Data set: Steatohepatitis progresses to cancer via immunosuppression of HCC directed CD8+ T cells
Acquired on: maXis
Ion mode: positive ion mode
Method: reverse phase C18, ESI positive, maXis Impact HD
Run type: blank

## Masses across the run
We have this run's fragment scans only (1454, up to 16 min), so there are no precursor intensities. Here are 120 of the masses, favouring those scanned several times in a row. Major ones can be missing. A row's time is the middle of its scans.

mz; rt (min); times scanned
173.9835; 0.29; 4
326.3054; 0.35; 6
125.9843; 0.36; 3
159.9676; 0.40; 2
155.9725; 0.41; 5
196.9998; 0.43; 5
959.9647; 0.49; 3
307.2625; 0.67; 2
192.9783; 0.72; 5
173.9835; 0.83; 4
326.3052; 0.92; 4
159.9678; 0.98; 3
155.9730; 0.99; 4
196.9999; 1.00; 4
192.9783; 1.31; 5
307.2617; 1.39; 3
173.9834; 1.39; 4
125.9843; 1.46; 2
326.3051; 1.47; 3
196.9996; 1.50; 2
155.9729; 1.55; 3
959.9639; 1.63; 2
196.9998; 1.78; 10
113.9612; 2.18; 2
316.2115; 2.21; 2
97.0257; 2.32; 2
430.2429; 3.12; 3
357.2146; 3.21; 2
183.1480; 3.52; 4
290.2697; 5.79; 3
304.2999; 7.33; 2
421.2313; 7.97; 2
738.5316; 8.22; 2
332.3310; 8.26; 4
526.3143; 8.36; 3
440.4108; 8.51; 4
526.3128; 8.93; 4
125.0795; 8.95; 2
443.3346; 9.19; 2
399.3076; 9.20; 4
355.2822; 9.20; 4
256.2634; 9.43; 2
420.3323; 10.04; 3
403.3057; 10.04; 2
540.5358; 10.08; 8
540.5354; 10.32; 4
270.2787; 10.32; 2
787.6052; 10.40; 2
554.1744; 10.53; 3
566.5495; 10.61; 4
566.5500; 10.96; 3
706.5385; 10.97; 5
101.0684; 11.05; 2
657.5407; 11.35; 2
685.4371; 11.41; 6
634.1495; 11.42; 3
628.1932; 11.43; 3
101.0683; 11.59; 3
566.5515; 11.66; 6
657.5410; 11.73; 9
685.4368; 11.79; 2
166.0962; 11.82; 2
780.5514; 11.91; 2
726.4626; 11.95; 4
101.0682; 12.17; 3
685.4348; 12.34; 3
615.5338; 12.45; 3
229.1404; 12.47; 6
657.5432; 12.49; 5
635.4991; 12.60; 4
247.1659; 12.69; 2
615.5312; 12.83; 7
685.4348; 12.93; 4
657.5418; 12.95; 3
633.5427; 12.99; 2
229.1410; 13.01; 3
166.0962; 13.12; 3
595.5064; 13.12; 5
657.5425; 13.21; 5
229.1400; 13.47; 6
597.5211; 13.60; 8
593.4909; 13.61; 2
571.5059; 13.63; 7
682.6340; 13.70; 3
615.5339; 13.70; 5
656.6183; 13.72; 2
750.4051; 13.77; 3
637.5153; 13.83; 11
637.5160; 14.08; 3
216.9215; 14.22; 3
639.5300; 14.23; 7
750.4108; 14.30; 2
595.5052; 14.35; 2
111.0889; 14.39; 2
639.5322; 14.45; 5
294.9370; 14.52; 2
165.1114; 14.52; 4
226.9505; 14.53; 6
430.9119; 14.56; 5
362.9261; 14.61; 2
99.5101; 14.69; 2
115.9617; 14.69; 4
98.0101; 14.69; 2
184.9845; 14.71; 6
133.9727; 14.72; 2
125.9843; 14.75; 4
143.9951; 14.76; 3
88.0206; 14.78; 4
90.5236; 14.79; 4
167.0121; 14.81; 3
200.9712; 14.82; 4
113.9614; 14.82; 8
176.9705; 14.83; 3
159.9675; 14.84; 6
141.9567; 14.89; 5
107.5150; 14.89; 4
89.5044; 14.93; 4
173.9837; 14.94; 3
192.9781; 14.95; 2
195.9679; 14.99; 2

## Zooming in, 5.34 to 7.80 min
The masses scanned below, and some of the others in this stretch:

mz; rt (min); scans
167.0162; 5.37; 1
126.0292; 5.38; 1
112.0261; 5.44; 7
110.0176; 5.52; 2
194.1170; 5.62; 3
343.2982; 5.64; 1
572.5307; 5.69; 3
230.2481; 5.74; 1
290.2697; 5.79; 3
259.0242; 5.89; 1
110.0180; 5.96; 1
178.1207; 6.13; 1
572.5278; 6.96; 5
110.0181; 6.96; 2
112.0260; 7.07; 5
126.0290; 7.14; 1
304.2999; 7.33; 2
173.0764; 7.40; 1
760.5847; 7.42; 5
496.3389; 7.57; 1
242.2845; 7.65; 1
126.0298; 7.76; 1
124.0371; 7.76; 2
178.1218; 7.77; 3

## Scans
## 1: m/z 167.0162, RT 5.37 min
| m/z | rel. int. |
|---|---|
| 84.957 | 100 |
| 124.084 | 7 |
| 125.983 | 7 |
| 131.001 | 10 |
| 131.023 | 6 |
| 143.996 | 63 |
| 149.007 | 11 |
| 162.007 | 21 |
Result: Probably not a sample metabolite as such: manganese adduct ion, MnC6H10NO+.

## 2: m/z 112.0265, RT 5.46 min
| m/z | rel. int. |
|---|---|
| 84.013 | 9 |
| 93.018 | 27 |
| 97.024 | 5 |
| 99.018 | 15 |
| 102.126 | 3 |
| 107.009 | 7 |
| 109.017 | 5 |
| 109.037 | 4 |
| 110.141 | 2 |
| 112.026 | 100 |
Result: Formula: undetermined. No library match.

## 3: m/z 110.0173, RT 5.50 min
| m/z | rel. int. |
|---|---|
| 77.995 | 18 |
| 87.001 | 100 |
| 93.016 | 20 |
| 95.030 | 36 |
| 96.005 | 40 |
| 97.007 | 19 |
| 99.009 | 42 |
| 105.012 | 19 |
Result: Probably not a sample metabolite as such: magnesium adduct ion, MgC2H7O2Na+.

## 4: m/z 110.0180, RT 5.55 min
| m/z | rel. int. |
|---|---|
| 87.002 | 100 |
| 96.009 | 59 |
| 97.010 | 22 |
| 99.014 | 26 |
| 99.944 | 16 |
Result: Probably not a sample metabolite as such: magnesium adduct ion, MgC2H7O2Na+.

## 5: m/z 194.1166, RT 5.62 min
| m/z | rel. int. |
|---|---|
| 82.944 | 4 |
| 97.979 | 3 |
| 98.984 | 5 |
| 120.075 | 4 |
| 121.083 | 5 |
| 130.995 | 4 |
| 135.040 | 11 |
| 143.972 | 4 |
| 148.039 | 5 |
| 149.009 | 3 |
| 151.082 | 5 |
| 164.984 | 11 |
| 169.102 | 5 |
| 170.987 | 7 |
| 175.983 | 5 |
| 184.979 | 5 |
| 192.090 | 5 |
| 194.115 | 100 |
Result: Tentative composition C11H16NO2+. A better scan would help confirm this.

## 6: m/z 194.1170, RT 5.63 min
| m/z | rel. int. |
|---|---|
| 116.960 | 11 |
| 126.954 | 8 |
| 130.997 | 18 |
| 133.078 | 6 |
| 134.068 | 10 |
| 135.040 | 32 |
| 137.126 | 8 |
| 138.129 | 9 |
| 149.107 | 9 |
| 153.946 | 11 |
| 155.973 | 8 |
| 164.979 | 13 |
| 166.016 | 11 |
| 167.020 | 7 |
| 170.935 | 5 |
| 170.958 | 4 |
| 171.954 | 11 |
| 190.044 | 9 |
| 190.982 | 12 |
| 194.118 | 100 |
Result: Tentative composition C11H16NO2+. A better scan would help confirm this.

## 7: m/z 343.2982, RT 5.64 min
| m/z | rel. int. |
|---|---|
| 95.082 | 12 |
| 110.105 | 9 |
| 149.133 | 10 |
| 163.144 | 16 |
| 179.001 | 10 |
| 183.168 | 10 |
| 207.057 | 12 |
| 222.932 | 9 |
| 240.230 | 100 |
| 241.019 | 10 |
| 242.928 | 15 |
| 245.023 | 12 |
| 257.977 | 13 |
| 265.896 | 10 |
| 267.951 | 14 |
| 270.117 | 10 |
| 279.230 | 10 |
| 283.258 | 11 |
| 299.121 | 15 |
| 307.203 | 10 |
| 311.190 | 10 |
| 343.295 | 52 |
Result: Tentative composition C19H39N2O3+.
Peaks:
- 149.133 C11H17+
- 163.144 C7H19N2O2+ (loss of C12H20O)
- 240.230 C15H30NO+ (loss of C4H9NO2)
- 279.230 C18H31O2+
- 343.295 C19H39N2O3+ precursor

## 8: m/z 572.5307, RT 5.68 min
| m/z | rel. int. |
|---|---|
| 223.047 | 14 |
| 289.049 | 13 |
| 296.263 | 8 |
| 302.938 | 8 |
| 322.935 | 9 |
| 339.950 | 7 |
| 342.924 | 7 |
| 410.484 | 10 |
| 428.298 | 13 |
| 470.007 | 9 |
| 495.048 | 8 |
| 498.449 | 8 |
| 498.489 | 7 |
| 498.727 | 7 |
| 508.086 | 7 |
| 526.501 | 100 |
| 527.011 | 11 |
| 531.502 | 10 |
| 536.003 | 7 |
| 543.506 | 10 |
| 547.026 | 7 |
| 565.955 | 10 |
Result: Ranked ion formulas (unconfirmed): C34H70NO5+ 0.11. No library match.

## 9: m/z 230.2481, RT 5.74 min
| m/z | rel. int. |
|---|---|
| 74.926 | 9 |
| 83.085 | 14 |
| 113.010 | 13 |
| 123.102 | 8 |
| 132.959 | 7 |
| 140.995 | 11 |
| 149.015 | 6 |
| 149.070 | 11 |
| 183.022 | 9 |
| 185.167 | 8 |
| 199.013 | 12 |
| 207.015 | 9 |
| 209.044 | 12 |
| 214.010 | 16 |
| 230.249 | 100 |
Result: Tentative composition C14H32NO+.

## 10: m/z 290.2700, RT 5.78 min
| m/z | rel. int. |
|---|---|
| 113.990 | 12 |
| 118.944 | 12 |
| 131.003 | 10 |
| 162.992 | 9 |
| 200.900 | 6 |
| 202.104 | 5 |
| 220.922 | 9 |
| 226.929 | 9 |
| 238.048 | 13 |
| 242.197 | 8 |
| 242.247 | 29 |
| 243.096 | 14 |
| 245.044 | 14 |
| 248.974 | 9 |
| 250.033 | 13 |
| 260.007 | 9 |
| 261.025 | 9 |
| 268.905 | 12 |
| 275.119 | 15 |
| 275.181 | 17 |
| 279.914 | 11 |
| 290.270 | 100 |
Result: Tentative composition C16H36NO3+. A better scan would help confirm this. Some main peaks are unassigned, so the spectrum may be mixed.

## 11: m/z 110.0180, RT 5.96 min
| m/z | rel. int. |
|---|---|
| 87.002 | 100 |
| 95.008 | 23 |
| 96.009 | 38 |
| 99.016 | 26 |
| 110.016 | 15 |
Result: Probably not a sample metabolite as such: magnesium adduct ion, MgC2H7O2Na+.

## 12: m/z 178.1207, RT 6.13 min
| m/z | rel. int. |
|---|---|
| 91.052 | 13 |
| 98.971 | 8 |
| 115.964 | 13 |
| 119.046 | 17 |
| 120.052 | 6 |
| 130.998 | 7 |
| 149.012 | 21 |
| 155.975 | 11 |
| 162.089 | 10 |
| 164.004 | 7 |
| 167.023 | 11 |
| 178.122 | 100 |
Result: Tentative composition C11H16NO+. A better scan would help confirm this.

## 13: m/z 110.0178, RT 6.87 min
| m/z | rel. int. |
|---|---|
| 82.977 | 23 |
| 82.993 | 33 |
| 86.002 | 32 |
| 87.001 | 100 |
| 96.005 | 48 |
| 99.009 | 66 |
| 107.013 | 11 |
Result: Probably not a sample metabolite as such: magnesium adduct ion, MgC2H7O2Na+.

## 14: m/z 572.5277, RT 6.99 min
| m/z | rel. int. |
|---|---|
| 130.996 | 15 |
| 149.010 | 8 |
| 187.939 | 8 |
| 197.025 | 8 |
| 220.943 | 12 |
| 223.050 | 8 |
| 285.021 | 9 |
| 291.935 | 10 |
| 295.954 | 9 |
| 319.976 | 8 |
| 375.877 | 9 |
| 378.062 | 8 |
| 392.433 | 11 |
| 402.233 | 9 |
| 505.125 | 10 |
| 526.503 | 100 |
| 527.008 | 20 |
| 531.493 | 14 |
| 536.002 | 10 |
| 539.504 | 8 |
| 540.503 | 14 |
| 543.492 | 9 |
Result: Losses from the precursor: CH4O to 540.503. Formula: undetermined. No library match.

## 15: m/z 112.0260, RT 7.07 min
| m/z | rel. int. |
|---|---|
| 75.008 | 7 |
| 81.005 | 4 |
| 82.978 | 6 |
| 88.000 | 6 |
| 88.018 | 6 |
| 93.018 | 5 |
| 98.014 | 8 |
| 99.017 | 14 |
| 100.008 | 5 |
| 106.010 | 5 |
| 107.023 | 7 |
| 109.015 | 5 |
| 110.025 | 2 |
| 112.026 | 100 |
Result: Formula: undetermined. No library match.

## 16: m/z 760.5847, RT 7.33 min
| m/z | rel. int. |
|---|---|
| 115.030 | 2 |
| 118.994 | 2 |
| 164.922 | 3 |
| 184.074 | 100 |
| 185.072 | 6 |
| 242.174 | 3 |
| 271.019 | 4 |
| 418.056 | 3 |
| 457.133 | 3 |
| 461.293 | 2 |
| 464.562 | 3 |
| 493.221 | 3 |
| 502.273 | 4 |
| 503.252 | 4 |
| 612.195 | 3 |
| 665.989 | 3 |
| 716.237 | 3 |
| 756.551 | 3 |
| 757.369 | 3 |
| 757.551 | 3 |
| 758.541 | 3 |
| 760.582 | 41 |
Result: phosphatidylcholine; PC 34:1; C42H82NO8P; [M+H]+.
Peaks:
- 184.074 C5H15NO4P+
- 760.582 C42H83NO8P+ precursor

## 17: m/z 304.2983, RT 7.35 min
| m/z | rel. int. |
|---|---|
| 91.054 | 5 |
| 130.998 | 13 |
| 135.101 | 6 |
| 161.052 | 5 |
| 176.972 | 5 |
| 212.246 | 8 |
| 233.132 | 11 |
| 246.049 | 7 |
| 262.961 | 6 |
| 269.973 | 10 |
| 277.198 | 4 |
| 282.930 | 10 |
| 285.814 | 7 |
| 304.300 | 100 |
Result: Tentative composition C21H38N+. A better scan would help confirm this.

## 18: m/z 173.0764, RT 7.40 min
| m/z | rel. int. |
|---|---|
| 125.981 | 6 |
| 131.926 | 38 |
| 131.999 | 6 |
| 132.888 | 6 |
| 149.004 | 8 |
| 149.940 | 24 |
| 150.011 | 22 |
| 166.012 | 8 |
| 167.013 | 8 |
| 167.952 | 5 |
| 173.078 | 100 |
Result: Tentative composition C6H14NaO4+.

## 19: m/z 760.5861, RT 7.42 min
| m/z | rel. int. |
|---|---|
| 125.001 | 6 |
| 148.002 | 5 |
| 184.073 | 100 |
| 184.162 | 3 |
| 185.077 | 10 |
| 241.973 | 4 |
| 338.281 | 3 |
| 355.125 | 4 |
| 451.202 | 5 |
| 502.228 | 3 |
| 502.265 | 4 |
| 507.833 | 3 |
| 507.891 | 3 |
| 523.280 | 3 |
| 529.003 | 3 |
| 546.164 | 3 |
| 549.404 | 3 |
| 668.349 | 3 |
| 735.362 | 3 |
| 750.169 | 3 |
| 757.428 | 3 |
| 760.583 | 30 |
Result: phosphatidylcholine; PC 34:1; C42H82NO8P; [M+H]+.
Peaks:
- 125.001 C2H6O4P+
- 184.073 C5H15NO4P+
- 760.583 C42H83NO8P+ precursor

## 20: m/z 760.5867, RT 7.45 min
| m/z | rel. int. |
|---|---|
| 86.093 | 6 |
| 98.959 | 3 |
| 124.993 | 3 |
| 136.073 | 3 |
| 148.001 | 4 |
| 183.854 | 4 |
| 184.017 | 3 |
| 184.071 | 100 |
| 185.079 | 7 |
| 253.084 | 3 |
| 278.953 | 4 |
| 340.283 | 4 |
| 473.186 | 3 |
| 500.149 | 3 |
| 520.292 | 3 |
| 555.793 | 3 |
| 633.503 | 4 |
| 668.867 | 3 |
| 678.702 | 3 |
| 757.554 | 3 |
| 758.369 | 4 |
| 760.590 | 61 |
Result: Level 3: PC 34:1 | C42H82NO8P | [M+H]+. Sum composition; the individual chains are not resolved.
Peaks:
- 184.071 C5H15NO4P+
- 185.079 C9H13O4+
- 340.283 C20H38NO3+
- 760.590 C42H83NO8P+ precursor

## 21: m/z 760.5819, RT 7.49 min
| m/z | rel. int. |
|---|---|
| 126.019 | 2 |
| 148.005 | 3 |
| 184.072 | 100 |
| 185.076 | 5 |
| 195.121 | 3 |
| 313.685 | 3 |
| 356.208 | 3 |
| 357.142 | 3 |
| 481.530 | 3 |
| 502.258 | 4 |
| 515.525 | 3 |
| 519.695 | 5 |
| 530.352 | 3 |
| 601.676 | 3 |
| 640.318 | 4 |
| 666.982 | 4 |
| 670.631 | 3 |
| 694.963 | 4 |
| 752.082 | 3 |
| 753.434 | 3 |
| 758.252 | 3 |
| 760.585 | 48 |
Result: Level 3: PC 34:1 | C42H82NO8P | [M+H]+.
Peaks:
- 184.072 C5H15NO4P+
- 760.585 C42H83NO8P+ precursor

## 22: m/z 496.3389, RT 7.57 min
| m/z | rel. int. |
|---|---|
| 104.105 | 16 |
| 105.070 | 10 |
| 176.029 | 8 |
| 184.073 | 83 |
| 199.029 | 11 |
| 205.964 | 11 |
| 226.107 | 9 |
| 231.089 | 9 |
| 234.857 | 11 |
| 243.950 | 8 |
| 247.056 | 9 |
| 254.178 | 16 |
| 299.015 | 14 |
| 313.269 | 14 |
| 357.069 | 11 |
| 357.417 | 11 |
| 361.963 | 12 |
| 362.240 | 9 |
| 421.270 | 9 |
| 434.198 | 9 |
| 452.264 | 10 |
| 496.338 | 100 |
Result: Tentative composition C24H51NO7P+. Likely class: Glycerophospholipids.
Peaks:
- 104.105 C5H14NO+
- 105.070 C8H9+
- 184.073 C5H15NO4P+
- 226.107 C11H16NO4+
- 254.178 C14H24NO3+
- 421.270 C21H42O6P+ (loss of C3H9NO)
- 496.338 C24H51NO7P+ precursor

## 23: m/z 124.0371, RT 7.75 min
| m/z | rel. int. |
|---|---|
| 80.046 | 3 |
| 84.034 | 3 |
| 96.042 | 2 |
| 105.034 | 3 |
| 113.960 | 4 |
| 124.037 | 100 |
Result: Ion formula C4H7NNaO2+; adduct and structure open. A better scan would help confirm this.

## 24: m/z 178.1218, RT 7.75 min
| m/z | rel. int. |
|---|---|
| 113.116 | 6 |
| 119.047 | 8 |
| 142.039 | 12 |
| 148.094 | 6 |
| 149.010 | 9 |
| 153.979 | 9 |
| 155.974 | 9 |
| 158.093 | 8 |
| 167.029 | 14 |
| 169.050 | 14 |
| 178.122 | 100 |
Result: Tentative composition C11H16NO+. A better scan would help confirm this.

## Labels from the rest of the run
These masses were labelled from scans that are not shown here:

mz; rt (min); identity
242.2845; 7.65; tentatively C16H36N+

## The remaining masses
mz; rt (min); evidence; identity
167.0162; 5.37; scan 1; probably a manganese adduct ion
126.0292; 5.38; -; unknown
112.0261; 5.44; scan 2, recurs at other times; unknown (perhaps background, or a peak's tail)
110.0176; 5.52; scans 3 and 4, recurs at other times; probably a magnesium adduct ion (perhaps background, or a peak's tail)
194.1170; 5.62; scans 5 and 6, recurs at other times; tentatively C11H16NO2+ (perhaps background, or a peak's tail)
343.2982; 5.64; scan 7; tentatively C19H39N2O3+
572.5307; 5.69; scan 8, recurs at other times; unknown (perhaps background, or a peak's tail)
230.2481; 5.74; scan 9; tentatively C14H32NO+
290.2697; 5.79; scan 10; tentatively C16H36NO3+ (the spectrum may be mixed)
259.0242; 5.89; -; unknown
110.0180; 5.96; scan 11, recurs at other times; probably a magnesium adduct ion (perhaps background, or a peak's tail)
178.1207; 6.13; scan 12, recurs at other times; tentatively C11H16NO+ (perhaps background, or a peak's tail)
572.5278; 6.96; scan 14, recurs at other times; unknown (perhaps background, or a peak's tail)
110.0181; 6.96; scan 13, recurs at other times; probably a magnesium adduct ion (perhaps background, or a peak's tail)
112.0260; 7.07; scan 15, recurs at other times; unknown (perhaps background, or a peak's tail)
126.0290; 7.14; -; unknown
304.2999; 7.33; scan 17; tentatively C21H38N+
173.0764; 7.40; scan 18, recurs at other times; tentatively C6H14NaO4+ (perhaps background, or a peak's tail)
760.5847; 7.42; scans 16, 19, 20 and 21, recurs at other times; PC 34:1, C42H82NO8P [M+H]+ (perhaps background, or a peak's tail)
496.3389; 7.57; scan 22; tentatively C24H51NO7P+
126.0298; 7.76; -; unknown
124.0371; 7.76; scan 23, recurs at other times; probably C4H7NNaO2+ (perhaps background, or a peak's tail)
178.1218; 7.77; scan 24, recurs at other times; tentatively C11H16NO+ (perhaps background, or a peak's tail)